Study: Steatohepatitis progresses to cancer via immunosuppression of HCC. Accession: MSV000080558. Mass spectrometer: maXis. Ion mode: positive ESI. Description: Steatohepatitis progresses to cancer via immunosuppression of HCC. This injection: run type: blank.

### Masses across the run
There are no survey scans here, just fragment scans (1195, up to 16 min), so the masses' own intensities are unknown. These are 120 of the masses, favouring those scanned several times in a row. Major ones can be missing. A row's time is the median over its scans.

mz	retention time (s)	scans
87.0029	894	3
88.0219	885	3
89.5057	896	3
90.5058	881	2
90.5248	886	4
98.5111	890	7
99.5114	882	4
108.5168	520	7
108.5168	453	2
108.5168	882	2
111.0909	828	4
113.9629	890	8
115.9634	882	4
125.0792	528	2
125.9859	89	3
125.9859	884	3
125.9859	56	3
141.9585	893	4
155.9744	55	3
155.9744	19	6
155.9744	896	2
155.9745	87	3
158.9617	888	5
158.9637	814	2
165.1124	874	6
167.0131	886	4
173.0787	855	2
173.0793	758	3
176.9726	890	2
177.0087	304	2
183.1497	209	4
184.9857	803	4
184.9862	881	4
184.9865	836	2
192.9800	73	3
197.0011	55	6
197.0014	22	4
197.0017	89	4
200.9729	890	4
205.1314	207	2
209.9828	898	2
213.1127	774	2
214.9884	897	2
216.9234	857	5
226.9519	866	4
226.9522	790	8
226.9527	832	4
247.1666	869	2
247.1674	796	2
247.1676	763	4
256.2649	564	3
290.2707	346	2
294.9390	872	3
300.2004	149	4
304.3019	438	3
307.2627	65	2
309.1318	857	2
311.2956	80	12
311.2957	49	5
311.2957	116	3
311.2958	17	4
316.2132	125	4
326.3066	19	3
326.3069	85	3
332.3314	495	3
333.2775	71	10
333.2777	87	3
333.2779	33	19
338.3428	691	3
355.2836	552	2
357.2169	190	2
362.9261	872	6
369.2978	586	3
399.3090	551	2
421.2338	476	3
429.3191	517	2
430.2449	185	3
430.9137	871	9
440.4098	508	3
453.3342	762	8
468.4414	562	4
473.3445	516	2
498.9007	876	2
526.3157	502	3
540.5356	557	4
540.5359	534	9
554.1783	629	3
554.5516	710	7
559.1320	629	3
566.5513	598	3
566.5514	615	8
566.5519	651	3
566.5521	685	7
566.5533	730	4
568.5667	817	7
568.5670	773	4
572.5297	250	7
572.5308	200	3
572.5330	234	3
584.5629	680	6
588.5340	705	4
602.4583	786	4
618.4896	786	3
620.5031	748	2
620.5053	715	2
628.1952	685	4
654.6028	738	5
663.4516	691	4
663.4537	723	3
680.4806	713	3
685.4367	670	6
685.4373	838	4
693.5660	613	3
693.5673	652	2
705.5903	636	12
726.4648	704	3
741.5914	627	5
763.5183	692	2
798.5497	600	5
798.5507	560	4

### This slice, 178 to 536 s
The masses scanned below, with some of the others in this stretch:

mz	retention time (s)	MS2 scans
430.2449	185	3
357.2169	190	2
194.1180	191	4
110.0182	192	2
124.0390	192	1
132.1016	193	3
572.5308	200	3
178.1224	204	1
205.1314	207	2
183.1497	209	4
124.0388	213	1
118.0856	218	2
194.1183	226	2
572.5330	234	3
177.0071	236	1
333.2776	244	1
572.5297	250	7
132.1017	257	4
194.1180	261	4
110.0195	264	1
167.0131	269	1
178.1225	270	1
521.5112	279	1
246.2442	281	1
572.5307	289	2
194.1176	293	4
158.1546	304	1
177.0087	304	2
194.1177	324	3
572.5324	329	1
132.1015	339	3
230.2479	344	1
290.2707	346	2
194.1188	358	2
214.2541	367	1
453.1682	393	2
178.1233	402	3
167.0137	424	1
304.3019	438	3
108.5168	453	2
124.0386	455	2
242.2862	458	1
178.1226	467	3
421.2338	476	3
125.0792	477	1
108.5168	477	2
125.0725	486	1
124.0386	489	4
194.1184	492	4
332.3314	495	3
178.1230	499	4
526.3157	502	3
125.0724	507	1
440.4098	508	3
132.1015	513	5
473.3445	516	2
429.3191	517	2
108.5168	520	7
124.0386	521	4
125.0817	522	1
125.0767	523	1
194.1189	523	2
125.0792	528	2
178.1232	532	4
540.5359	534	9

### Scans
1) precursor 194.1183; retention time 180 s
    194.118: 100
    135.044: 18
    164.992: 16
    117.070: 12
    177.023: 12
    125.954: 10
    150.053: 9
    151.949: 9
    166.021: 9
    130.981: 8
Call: Tentative composition C11H16NO2+. A better scan would help confirm this.

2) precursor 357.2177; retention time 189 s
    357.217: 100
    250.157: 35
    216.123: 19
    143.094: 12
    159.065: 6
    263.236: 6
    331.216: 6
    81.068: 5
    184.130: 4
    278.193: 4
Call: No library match. No confident formula.

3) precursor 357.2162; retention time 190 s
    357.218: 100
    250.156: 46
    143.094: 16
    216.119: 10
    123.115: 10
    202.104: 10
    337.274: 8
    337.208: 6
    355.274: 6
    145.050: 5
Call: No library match. No confident formula. Precursor loses HF to 337.208.

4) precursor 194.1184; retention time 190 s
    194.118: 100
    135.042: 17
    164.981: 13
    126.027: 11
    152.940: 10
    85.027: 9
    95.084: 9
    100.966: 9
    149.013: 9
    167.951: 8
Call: The ion is C11H16NO2+. A better scan would help confirm this.

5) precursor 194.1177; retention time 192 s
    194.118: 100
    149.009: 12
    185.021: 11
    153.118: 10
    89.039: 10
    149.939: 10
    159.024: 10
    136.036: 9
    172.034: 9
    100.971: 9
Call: Tentative composition C11H16NO2+. A better scan would help confirm this.

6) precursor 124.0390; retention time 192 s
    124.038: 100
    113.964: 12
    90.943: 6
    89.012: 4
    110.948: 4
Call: Tentative composition C6H6NO2+. A better scan would help confirm this.

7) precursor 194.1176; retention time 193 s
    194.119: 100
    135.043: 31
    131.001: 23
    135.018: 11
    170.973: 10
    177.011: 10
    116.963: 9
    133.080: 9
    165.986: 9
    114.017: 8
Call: Tentative composition C11H16NO2+.

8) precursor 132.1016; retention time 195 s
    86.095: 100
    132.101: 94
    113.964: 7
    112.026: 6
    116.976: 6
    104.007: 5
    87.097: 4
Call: [M+H]+ of C6H13NO2; a weak lead is Leucine, CC(C)CC(N)C(=O)O or something close to it. Estimated probability 0.59. Class: Carboxylic acids and derivatives.
Annotated peaks: 86.095 C5H12N+; 132.101 C6H14NO2+ (precursor)

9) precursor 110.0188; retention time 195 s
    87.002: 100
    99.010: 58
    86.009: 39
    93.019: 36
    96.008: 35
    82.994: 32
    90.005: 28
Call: Likely inorganic or metal-containing ion. A better scan would help confirm this. Estimated probability 0.80.

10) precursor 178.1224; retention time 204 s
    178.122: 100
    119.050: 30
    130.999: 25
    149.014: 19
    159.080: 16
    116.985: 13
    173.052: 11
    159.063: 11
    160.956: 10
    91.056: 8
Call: Tentative composition C11H16NO+. A better scan would help confirm this.

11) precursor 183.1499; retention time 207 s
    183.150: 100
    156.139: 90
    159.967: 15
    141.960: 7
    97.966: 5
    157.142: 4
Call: C10H19N2O+; most likely C10H18N2O as [M+H]+. No structure assigned. Estimated probability 0.88.
Annotated peaks: 156.139 C9H18NO+; 183.150 C10H19N2O+ (precursor)

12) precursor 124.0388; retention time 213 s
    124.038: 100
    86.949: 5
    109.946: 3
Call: Tentative composition C6H6NO2+. A better scan would help confirm this.

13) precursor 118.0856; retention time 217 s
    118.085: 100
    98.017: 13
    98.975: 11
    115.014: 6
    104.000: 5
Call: Tentative composition C5H12NO2+. A better scan would help confirm this.

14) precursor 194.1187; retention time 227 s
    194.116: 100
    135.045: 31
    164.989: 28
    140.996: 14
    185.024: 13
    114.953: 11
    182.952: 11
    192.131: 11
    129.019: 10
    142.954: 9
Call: Tentative composition C11H16NO2+. A better scan would help confirm this.

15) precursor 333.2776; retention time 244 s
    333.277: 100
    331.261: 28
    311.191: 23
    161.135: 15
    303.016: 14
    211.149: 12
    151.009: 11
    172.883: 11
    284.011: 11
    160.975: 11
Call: Tentative composition C20H38NaO2+. Another ion of the same compound would help confirm this.

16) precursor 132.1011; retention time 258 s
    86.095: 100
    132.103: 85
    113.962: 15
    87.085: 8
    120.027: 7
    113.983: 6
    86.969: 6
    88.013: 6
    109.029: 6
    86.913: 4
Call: C6H14NO2+; most likely C6H13NO2 as [M+H]+. No structure assigned. Estimated probability 0.82. Class: Carboxylic acids and derivatives.
Candidates for C6H13NO2 [M+H]+, with the chance of each: Leucine, CC(C)CC(N)C(=O)O, p=12%; Isoleucine, CCC(C)C(N)C(=O)O, p=4%; not listed, p=84%
Annotated peaks: 86.095 C5H12N+; 132.103 C6H14NO2+ (precursor)

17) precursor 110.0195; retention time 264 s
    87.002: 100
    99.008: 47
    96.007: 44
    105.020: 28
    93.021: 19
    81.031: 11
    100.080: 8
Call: Likely inorganic or metal-containing ion. A better scan would help confirm this. Estimated probability 0.80.

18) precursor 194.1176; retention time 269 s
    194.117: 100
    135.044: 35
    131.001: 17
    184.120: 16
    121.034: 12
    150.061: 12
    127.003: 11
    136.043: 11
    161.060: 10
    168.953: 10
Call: Tentative composition C11H16NO2+.

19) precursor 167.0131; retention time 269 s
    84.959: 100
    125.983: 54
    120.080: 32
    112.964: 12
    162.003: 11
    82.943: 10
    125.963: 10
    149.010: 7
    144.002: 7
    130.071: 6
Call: Probably not a sample metabolite as such: calcium adduct ion, CaC5H7N2O2+. Estimated probability 0.87.

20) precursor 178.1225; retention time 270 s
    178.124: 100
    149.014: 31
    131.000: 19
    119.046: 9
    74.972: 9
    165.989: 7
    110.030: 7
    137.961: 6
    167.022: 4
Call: The ion is C11H16NO+. A better scan would help confirm this.

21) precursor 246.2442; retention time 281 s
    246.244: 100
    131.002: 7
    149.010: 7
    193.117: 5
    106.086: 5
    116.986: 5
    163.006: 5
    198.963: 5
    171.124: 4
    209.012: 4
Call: The ion is C14H32NO2+. A better scan would help confirm this.

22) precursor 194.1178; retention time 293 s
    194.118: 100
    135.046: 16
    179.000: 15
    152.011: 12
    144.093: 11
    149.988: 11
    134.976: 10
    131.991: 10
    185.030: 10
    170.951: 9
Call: Tentative composition C11H16NO2+. A better scan would help confirm this.

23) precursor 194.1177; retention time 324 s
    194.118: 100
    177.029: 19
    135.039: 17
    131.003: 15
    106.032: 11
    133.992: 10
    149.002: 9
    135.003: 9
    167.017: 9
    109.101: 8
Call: Tentative composition C11H16NO2+. A better scan would help confirm this.

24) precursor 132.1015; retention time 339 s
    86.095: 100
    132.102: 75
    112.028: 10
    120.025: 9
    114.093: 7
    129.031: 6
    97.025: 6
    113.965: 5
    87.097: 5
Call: [M+H]+ of C6H13NO2; a weak lead is Leucine, CC(C)CC(N)C(=O)O or something close to it. Estimated probability 0.60. Class: Carboxylic acids and derivatives.
Annotated peaks: 86.095 C5H12N+; 114.093 C6H12NO+; 132.102 C6H14NO2+ (precursor)

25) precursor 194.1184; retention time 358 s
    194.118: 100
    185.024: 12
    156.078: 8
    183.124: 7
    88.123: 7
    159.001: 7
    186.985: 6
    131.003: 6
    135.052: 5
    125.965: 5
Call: Tentative composition C11H16NO2+. A better scan would help confirm this.

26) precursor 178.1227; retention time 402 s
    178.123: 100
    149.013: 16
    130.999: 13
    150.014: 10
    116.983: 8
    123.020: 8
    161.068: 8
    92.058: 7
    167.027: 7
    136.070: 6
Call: Tentative composition C11H16NO+.

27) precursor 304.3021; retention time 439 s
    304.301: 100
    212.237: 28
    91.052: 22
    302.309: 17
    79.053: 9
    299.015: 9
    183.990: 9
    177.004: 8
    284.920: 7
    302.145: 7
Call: [M]+ of C21H38N; a weak lead is Benzododecinium, CCCCCCCCCCCC[N+](C)(C)Cc1ccccc1 or something close to it.

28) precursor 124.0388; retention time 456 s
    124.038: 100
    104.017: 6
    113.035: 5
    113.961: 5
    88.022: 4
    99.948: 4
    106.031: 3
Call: Tentative composition C6H6NO2+. A better scan would help confirm this.

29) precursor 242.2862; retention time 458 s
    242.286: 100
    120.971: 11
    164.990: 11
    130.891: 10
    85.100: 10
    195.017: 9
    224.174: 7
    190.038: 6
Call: Tentative composition C16H36N+. A better scan would help confirm this.

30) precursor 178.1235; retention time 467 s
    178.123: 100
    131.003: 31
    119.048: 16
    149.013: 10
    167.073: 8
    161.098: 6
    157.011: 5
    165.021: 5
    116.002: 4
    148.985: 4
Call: The ion is C11H16NO+. A better scan would help confirm this.

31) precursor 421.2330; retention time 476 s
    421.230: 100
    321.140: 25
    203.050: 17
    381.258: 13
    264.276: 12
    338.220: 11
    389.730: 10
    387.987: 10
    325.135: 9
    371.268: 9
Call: Tentative composition C18H39NaO7P+. A better scan would help confirm this.

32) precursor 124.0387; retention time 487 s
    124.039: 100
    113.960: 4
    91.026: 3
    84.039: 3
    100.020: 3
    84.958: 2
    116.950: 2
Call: The ion is C6H6NO2+. A better scan would help confirm this.

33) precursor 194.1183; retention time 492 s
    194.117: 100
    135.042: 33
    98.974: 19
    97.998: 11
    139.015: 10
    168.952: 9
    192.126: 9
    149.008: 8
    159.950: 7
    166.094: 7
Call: The ion is C11H16NO2+. A better scan would help confirm this.

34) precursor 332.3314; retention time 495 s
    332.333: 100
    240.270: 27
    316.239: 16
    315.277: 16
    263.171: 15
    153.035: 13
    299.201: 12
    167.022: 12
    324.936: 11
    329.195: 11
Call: [M]+ of C23H42N; a weak lead is Benzyl-dimethyl-tetradecylammonium, CCCCCCCCCCCCCC[N+](C)(C)Cc1ccccc1 or something close to it.

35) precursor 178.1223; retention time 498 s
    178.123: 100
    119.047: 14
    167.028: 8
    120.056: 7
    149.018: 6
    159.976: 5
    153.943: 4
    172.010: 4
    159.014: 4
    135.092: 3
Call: Tentative composition C11H16NO+. A better scan would help confirm this.

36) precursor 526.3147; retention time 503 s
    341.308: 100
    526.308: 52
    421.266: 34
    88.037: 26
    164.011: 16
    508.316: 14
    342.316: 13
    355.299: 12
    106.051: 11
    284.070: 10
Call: Tentatively the lipid LPS 18:0 (C24H48NO9P, [M+H]+). Estimated probability 0.64.
Annotated peaks: 106.051 C3H8NO3+; 341.308 C21H41O3+; 526.308 C24H49NO9P+ (precursor)

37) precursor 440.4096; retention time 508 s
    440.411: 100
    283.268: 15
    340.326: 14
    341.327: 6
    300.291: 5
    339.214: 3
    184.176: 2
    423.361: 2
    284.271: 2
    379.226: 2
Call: Tentative composition C27H54NO3+. A better scan would help confirm this.

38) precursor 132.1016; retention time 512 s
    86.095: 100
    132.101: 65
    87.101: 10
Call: The ion is C6H14NO2+. A better scan would help confirm this.

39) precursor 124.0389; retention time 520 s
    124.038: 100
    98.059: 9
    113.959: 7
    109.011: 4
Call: Tentative composition C6H6NO2+. A better scan would help confirm this.

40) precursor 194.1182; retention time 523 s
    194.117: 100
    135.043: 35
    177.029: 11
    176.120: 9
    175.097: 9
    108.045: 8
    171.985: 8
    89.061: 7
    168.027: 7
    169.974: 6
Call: C11H16NO2+; most likely C11H15NO2 as [M+H]+. No structure assigned. A better scan would help confirm this. Estimated probability 0.81.
Candidates for C11H15NO2 [M+H]+, with the chance of each: 1,3-Benzodioxolylbutanamine, CCC(N)Cc1ccc2c(c1)OCO2, p=11%; N-(1,3-benzodioxol-5-ylmethyl)propan-2-amine, CC(C)NCc1ccc2c(c1)OCO2, p=3%; not listed, p=86%
Annotated peaks: 108.045 C6H6NO+; 135.043 C8H7O2+; 194.117 C11H16NO2+ (precursor)

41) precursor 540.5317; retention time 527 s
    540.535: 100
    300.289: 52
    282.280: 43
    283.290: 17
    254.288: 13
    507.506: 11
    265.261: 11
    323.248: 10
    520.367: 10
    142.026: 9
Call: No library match. Tentative formulas, best first: C34H70NO3+, score 0.10.

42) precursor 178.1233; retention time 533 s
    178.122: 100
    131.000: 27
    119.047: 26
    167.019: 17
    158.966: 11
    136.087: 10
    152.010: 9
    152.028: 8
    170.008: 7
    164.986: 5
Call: Tentative composition C11H16NO+. A better scan would help confirm this.

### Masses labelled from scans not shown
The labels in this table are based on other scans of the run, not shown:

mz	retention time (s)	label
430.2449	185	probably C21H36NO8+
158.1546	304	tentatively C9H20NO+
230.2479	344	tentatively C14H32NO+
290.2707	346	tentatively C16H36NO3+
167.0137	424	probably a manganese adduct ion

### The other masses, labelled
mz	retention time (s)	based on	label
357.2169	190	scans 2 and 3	not assigned
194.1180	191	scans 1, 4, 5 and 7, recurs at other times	tentatively C11H16NO2+ (perhaps background, or a peak's tail)
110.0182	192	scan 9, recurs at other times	probably an inorganic or metal-containing ion (perhaps background, or a peak's tail)
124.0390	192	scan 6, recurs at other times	tentatively C6H6NO2+ (perhaps background, or a peak's tail)
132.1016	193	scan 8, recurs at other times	tentatively Leucine or an isomer, C6H13NO2 [M+H]+ (perhaps background, or a peak's tail)
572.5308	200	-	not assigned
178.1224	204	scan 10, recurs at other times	tentatively C11H16NO+ (perhaps background, or a peak's tail)
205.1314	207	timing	probably [M+Na]+ of the molecule that gives 183.1497 (C10H18N2O)
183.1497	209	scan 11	probably C10H18N2O [M+H]+
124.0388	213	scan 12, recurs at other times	tentatively C6H6NO2+ (perhaps background, or a peak's tail)
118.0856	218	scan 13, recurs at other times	tentatively C5H12NO2+ (perhaps background, or a peak's tail)
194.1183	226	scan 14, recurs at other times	tentatively C11H16NO2+ (perhaps background, or a peak's tail)
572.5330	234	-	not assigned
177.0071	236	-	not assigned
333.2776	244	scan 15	tentatively C20H38NaO2+
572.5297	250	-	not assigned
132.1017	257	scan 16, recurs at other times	probably C6H13NO2 [M+H]+ (perhaps background, or a peak's tail)
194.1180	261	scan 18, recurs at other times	tentatively C11H16NO2+ (perhaps background, or a peak's tail)
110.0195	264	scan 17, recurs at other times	probably an inorganic or metal-containing ion (perhaps background, or a peak's tail)
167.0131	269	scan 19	probably a calcium adduct ion
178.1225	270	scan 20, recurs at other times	probably C11H16NO+ (perhaps background, or a peak's tail)
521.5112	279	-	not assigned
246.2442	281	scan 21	probably C14H32NO2+
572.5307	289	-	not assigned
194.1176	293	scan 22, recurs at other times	tentatively C11H16NO2+ (perhaps background, or a peak's tail)
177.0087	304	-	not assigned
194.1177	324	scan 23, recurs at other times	tentatively C11H16NO2+ (perhaps background, or a peak's tail)
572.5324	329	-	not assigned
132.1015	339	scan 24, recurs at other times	tentatively Leucine or an isomer, C6H13NO2 [M+H]+ (perhaps background, or a peak's tail)
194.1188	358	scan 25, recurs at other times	tentatively C11H16NO2+ (perhaps background, or a peak's tail)
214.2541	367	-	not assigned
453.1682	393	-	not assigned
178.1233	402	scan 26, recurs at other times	tentatively C11H16NO+ (perhaps background, or a peak's tail)
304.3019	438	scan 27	tentatively Benzododecinium or an isomer, C21H38N [M]+, usually a lab contaminant
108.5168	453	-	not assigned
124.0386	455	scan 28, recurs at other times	tentatively C6H6NO2+ (perhaps background, or a peak's tail)
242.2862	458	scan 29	tentatively C16H36N+
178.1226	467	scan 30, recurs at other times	probably C11H16NO+ (perhaps background, or a peak's tail)
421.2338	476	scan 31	tentatively C18H39NaO7P+
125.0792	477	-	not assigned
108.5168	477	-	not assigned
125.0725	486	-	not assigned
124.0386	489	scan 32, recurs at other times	probably C6H6NO2+ (perhaps background, or a peak's tail)
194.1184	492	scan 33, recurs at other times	probably C11H16NO2+ (perhaps background, or a peak's tail)
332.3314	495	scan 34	tentatively Benzyl-dimethyl-tetradecylammonium or an isomer, C23H42N [M]+, usually a lab contaminant
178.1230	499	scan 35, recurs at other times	tentatively C11H16NO+ (perhaps background, or a peak's tail)
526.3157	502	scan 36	tentatively LPS 18:0, C24H48NO9P [M+H]+
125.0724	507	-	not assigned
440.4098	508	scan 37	tentatively C27H54NO3+
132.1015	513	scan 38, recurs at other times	probably C6H14NO2+ (perhaps background, or a peak's tail)
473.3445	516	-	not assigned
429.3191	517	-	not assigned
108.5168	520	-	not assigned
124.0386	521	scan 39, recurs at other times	tentatively C6H6NO2+ (perhaps background, or a peak's tail)
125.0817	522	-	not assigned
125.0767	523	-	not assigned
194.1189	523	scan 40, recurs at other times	probably C11H15NO2 [M+H]+ (perhaps background, or a peak's tail)
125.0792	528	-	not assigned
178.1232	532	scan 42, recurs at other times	tentatively C11H16NO+ (perhaps background, or a peak's tail)
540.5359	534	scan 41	not assigned

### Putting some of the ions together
- At 209 s, 2 masses probably come from one molecule, C10H18N2O: 183.1497 [M+H]+ and 205.1314 [M+Na]+.